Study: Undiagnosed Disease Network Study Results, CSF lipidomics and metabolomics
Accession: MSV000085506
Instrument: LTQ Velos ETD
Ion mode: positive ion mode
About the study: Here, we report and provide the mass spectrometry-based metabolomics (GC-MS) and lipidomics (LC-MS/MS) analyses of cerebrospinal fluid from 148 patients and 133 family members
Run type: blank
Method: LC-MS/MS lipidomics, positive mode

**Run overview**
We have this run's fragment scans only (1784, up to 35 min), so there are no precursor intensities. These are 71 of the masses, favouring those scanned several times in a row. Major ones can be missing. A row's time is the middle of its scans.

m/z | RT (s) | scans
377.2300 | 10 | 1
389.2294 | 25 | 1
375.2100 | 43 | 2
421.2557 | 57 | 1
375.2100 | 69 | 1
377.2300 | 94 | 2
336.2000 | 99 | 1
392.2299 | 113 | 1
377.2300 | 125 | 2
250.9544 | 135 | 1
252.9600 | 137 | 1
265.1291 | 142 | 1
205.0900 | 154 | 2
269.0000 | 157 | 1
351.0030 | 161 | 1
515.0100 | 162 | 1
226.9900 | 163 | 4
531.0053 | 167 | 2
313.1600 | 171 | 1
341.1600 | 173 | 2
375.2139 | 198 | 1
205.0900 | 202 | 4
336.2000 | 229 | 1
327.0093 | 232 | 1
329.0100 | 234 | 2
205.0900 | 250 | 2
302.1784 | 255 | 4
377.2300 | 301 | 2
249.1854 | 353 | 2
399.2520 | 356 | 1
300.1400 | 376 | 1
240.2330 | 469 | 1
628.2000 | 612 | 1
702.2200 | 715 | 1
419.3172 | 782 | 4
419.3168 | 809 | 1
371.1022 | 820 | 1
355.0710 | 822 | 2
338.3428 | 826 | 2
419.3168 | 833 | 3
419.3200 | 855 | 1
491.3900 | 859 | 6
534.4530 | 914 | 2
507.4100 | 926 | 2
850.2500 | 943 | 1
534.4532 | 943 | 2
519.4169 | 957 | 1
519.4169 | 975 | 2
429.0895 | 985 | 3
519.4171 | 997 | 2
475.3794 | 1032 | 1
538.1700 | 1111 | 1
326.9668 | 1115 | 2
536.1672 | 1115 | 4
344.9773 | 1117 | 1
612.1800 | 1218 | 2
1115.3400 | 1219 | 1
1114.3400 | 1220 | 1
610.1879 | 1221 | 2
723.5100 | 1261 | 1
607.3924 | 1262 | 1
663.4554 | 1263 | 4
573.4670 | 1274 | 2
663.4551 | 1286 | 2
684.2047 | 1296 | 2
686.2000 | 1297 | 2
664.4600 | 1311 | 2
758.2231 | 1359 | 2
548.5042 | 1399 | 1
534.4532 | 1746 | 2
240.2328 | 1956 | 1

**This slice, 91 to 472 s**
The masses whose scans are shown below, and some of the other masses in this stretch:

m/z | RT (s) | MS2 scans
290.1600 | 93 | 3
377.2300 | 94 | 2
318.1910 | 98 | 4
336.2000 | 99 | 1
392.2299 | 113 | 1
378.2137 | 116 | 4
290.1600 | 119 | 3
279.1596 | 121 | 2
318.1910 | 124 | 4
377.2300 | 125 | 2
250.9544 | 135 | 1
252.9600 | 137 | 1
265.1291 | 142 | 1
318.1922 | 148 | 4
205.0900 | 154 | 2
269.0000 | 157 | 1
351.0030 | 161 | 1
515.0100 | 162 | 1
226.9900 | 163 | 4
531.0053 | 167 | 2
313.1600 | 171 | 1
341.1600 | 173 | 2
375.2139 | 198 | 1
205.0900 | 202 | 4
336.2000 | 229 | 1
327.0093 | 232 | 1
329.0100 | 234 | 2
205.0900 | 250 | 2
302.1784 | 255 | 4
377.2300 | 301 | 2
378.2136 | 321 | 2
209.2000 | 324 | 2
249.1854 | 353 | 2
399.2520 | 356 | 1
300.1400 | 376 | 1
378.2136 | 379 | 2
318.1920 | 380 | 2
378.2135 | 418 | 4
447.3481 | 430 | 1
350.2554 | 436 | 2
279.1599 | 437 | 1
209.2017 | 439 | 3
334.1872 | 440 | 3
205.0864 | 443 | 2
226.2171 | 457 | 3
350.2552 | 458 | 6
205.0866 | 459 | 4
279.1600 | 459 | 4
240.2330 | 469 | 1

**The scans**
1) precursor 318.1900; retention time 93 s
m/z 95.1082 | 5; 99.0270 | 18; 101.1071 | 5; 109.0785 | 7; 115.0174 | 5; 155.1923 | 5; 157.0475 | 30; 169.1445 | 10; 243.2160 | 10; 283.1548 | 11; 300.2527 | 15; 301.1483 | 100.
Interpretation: Ion formula C15H28NO6+; adduct and structure open. A better scan would help confirm this. Much of the strong signal is not assigned to this ion.

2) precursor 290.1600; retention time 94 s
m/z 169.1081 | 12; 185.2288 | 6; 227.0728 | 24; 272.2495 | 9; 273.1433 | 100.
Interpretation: Ion formula C13H24NO6+; adduct and structure open. A better scan would help confirm this. Much of the strong signal is not assigned to this ion.

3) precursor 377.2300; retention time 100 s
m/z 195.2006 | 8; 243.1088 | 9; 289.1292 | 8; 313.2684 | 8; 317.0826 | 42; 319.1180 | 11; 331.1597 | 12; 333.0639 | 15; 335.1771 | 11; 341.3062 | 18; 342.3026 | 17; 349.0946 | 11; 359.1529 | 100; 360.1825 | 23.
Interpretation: Best ion formula, uncertain: C20H34NaO5+. A better scan would help confirm this. Much of the strong signal is not assigned to this ion.

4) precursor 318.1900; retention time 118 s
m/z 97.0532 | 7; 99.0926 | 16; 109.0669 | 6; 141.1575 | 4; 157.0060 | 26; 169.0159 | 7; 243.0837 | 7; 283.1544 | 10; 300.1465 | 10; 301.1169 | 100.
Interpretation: Ion formula C15H28NO6+; adduct and structure open. A better scan would help confirm this. Much of the strong signal is not assigned to this ion.

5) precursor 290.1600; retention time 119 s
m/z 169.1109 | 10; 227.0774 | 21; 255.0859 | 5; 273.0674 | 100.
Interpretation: Ion formula C13H24NO6+; adduct and structure open. A better scan would help confirm this. Much of the strong signal is not assigned to this ion.

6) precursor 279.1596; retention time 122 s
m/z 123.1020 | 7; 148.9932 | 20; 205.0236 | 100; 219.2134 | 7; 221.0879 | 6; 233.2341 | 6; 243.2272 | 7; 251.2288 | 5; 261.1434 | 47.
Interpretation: Ion formula C16H23O4+; adduct and structure open. A better scan would help confirm this. Much of the strong signal is not assigned to this ion.

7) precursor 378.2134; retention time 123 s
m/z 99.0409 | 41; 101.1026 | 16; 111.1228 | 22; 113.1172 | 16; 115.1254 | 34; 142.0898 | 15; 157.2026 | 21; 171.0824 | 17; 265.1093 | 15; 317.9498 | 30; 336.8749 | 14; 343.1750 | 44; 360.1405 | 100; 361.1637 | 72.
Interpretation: Best ion formula, uncertain: C17H32NO8+. A better scan would help confirm this. Much of the strong signal is not assigned to this ion.

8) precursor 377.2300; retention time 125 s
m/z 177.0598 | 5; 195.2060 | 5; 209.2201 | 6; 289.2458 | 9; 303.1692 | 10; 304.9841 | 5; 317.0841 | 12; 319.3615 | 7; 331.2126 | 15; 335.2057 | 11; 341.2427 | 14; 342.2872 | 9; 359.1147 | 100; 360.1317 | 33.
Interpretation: Best ion formula, uncertain: C20H34NaO5+. A better scan would help confirm this. Much of the strong signal is not assigned to this ion.

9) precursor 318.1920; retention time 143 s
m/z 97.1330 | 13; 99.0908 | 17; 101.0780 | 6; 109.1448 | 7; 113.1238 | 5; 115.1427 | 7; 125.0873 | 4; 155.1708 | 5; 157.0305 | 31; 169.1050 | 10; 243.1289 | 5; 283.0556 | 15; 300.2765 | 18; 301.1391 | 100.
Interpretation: Ion formula C15H28NO6+; adduct and structure open. A better scan would help confirm this. Much of the strong signal is not assigned to this ion.

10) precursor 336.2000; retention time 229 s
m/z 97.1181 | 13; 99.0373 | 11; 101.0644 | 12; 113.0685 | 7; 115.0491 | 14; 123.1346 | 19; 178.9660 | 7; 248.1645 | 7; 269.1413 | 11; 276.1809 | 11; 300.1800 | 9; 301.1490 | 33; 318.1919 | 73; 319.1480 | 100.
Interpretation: Neutral losses: C2H4O2 to 276.1809. Fragments with one fitting formula: 115.0491 C4H7N2O2+.

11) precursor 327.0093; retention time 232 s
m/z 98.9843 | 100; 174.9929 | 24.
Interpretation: Best ion formula, uncertain: C9H19Cl3O4P+. Estimated probability 0.80.
Ranked candidates for C9H18Cl3O4P [M+H]+: Tris(2-chloropropyl) phosphate, CC(Cl)COP(=O)(OCC(C)Cl)OCC(C)Cl 0.39 | Tris(1-chloro-2-propyl)phosphate, CC(CCl)OP(=O)(OC(C)CCl)OC(C)CCl 0.17 | bis(1-chloropropan-2-yl) 2-chloropropyl phosphate, CC(Cl)COP(=O)(OC(C)CCl)OC(C)CCl 0.06 | 1-chloropropan-2-yl bis(2-chloropropyl) phosphate, CC(Cl)COP(=O)(OCC(C)Cl)OC(C)CCl 0.04 | Tris(3-chloropropyl) phosphate, O=P(OCCCCl)(OCCCCl)OCCCCl 0.04 | something else 0.30

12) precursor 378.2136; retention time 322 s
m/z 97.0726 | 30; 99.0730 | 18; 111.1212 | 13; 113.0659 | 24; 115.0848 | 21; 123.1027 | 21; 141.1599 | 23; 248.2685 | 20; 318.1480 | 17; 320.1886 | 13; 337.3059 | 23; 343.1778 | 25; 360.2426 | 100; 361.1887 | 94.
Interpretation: Neutral losses: NH3 to 361.1887, H2O + NH3 to 343.1778.

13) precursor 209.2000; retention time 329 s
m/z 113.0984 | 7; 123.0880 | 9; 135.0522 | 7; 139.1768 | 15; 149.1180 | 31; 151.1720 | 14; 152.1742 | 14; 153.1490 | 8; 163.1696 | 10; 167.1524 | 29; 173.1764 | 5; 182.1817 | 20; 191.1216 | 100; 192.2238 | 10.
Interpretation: Neutral losses: C3H6 to 167.1524.

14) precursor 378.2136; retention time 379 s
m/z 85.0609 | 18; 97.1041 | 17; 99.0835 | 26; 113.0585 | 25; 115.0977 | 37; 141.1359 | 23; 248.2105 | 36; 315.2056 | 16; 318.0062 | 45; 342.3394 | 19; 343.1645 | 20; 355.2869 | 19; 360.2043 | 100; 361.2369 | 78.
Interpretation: Neutral losses: H2O to 360.2043.

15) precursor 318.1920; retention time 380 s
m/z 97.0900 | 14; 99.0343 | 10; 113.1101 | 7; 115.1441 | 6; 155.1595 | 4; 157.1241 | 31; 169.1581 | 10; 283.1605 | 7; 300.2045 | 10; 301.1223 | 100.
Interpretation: Ion formula C15H28NO6+; adduct and structure open. A better scan would help confirm this. Much of the strong signal is not assigned to this ion.

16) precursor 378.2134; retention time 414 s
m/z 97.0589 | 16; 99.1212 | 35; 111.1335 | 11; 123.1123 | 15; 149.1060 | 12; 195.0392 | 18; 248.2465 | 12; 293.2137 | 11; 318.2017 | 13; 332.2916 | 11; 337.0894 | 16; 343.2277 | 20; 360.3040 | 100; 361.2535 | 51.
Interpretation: Not annotated.

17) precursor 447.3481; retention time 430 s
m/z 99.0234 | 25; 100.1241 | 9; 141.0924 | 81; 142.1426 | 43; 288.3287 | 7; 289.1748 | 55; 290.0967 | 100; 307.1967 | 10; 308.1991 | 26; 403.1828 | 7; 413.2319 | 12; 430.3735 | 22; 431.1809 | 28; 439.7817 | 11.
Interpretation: Best ion formula, uncertain: C28H47O4+. Much of the strong signal is not assigned to this ion.

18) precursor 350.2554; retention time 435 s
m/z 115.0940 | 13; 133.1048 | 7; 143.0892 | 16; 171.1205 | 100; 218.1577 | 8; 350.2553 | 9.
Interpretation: Candidate ion formulas, none certain: C18H40NOS2+ 0.13.

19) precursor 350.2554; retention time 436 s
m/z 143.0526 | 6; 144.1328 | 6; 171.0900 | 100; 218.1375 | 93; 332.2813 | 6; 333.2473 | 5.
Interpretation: Candidate ion formulas, none certain: C17H36NO6+ 0.32.

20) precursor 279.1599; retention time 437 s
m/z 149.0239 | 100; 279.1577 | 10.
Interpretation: C16H23O4+; most likely C16H22O4 as [M+H]+. No structure assigned. Estimated probability 0.81. Class: Benzene and substituted derivatives.
Ranked candidates for C16H22O4 [M+H]+: Octyl hydrogen phthalate, CCCCCCCCOC(=O)c1ccccc1C(=O)O 0.25 | Diisobutyl phthalate, CC(C)COC(=O)c1ccccc1C(=O)OCC(C)C 0.06 | Dibutyl phthalate, CCCCOC(=O)c1ccccc1C(=O)OCCCC 0.05 | something else 0.64
Fragment ions: 149.0239: C8H5O3+ | 279.1577: precursor

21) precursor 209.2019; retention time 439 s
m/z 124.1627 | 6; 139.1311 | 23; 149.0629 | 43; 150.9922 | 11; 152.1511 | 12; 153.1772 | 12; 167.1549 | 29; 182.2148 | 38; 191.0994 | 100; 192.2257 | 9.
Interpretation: Neutral losses: C3H6 to 167.1549. Fragments with one fitting formula: 167.1549 C10H19N2+.

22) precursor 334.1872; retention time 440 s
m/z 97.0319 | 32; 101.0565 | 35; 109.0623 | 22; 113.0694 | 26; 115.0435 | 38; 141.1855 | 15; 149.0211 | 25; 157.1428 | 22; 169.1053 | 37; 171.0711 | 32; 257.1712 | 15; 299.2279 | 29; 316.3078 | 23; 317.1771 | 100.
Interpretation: Not annotated.

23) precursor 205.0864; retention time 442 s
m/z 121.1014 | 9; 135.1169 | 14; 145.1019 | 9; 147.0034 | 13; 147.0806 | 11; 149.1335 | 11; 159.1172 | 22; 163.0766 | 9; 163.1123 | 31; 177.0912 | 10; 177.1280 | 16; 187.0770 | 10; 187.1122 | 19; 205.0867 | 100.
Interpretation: Best ion formula, uncertain: C12H13O3+. A better scan would help confirm this.

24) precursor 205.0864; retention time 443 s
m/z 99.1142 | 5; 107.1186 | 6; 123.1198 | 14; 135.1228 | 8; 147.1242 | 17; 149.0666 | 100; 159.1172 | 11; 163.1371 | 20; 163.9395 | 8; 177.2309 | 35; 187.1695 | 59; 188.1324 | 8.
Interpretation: Best ion formula, uncertain: C12H13O3+. A better scan would help confirm this. Much of the strong signal is not assigned to this ion.

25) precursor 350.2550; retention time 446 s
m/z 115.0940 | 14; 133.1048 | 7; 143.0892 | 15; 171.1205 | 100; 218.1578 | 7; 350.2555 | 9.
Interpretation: Candidate ion formulas, none certain: C18H40NOS2+ 0.13.

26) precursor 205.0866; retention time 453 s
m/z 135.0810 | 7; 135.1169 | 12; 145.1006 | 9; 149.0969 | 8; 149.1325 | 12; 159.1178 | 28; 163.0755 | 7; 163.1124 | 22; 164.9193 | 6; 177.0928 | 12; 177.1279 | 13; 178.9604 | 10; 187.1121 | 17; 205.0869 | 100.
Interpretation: Best ion formula, uncertain: C12H13O3+. A better scan would help confirm this.

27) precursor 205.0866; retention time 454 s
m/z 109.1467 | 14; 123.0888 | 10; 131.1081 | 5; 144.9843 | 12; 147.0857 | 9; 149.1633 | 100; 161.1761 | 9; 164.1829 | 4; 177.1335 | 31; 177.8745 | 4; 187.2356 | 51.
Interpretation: Best ion formula, uncertain: C12H13O3+. A better scan would help confirm this. Much of the strong signal is not assigned to this ion.

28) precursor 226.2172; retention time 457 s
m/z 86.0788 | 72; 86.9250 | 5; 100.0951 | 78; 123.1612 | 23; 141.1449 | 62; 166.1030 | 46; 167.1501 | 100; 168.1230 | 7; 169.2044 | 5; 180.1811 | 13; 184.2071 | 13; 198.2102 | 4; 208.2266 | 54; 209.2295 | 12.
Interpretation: Best ion formula, uncertain: C14H28NO+. A better scan would help confirm this. Much of the strong signal is not assigned to this ion.

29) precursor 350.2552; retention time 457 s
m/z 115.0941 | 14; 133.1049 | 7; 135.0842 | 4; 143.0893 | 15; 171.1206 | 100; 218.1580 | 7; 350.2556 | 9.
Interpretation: Candidate ion formulas, none certain: C18H40NOS2+ 0.13.

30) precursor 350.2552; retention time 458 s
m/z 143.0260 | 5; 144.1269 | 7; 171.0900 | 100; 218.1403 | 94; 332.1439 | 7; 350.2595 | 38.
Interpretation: Candidate ion formulas, none certain: C17H36NO6+ 0.23.

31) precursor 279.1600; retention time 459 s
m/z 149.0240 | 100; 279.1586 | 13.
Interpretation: [M+H]+ of C16H22O4; a weak lead is Dibutyl phthalate, CCCCOC(=O)c1ccccc1C(=O)OCCCC or something close to it. Estimated probability 0.52.
Fragment ions: 149.0240: C8H5O3+ | 279.1586: precursor

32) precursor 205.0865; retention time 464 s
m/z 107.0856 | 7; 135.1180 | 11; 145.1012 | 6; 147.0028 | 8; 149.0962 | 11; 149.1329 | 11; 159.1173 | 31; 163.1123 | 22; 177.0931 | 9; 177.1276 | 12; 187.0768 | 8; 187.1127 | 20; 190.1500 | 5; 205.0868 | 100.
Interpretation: Best ion formula, uncertain: C12H13O3+. A better scan would help confirm this.

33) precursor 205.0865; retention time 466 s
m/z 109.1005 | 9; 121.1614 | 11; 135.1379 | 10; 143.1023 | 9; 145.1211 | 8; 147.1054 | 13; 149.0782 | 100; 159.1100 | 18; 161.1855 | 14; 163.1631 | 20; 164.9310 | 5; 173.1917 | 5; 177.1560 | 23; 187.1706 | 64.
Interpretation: Best ion formula, uncertain: C12H13O3+. A better scan would help confirm this. Much of the strong signal is not assigned to this ion.

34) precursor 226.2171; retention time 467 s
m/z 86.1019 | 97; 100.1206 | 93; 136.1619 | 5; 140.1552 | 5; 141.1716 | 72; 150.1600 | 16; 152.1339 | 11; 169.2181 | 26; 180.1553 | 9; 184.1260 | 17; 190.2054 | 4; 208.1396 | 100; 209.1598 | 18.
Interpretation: Best ion formula, uncertain: C14H28NO+. A better scan would help confirm this.

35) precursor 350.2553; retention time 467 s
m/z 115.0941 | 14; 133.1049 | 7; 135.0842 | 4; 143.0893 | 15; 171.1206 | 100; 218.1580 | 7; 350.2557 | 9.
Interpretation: Candidate ion formulas, none certain: C18H40NOS2+ 0.13.

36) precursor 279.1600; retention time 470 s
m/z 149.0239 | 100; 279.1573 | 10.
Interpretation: [M+H]+ of C16H22O4; a weak lead is Dibutyl phthalate, CCCCOC(=O)c1ccccc1C(=O)OCCCC or something close to it. Estimated probability 0.51. Class: Benzene and substituted derivatives.
Fragment ions: 149.0239: C8H5O3+ | 279.1573: precursor

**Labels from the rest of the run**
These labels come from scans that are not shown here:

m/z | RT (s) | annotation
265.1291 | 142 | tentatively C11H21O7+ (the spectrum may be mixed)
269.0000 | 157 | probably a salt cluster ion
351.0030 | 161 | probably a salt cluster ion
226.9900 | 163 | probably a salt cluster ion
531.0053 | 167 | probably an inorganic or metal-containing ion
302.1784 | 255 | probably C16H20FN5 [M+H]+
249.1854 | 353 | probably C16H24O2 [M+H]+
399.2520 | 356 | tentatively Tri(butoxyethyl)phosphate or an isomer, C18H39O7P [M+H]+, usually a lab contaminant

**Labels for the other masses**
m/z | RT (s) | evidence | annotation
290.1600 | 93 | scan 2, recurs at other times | probably C13H24NO6+ (the spectrum may be mixed) (perhaps background, or a peak's tail)
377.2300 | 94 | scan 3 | tentatively C20H34NaO5+ (the spectrum may be mixed)
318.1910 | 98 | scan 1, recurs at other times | probably C15H28NO6+ (the spectrum may be mixed) (perhaps background, or a peak's tail)
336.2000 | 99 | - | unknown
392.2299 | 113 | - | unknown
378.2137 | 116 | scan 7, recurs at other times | tentatively C17H32NO8+ (the spectrum may be mixed) (perhaps background, or a peak's tail)
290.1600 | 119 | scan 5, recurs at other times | probably C13H24NO6+ (the spectrum may be mixed) (perhaps background, or a peak's tail)
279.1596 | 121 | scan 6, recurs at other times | probably C16H23O4+ (the spectrum may be mixed) (perhaps background, or a peak's tail)
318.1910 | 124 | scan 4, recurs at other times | probably C15H28NO6+ (the spectrum may be mixed) (perhaps background, or a peak's tail)
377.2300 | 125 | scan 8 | tentatively C20H34NaO5+ (the spectrum may be mixed)
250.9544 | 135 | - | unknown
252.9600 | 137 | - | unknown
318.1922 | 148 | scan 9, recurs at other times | probably C15H28NO6+ (the spectrum may be mixed) (perhaps background, or a peak's tail)
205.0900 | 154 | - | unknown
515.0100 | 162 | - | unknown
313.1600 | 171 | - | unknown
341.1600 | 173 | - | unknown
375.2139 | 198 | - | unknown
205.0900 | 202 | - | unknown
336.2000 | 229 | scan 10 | unknown
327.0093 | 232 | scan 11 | tentatively C9H19Cl3O4P+
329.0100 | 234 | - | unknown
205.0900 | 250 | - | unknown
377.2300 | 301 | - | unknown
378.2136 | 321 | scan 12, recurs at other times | unknown (perhaps background, or a peak's tail)
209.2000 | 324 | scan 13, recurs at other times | unknown (perhaps background, or a peak's tail)
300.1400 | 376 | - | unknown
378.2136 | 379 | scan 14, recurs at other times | unknown (perhaps background, or a peak's tail)
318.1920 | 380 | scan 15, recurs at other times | probably C15H28NO6+ (the spectrum may be mixed) (perhaps background, or a peak's tail)
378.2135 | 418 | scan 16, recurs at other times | unknown (perhaps background, or a peak's tail)
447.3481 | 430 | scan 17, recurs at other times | tentatively C28H47O4+ (the spectrum may be mixed) (perhaps background, or a peak's tail)
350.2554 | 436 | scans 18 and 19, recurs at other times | unknown (perhaps background, or a peak's tail)
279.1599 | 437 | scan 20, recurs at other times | probably C16H22O4 [M+H]+ (perhaps background, or a peak's tail)
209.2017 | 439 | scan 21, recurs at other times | unknown (perhaps background, or a peak's tail)
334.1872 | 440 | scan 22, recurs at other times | unknown (perhaps background, or a peak's tail)
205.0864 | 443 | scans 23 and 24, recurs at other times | tentatively C12H13O3+ (perhaps background, or a peak's tail)
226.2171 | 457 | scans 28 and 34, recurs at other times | tentatively C14H28NO+ (the spectrum may be mixed) (perhaps background, or a peak's tail)
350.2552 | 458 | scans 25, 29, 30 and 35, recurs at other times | unknown (perhaps background, or a peak's tail)
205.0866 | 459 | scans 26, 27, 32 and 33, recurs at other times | tentatively C12H13O3+ (perhaps background, or a peak's tail)
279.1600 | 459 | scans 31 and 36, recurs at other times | tentatively Dibutyl phthalate or an isomer, C16H22O4 [M+H]+, usually a lab contaminant (perhaps background, or a peak's tail)
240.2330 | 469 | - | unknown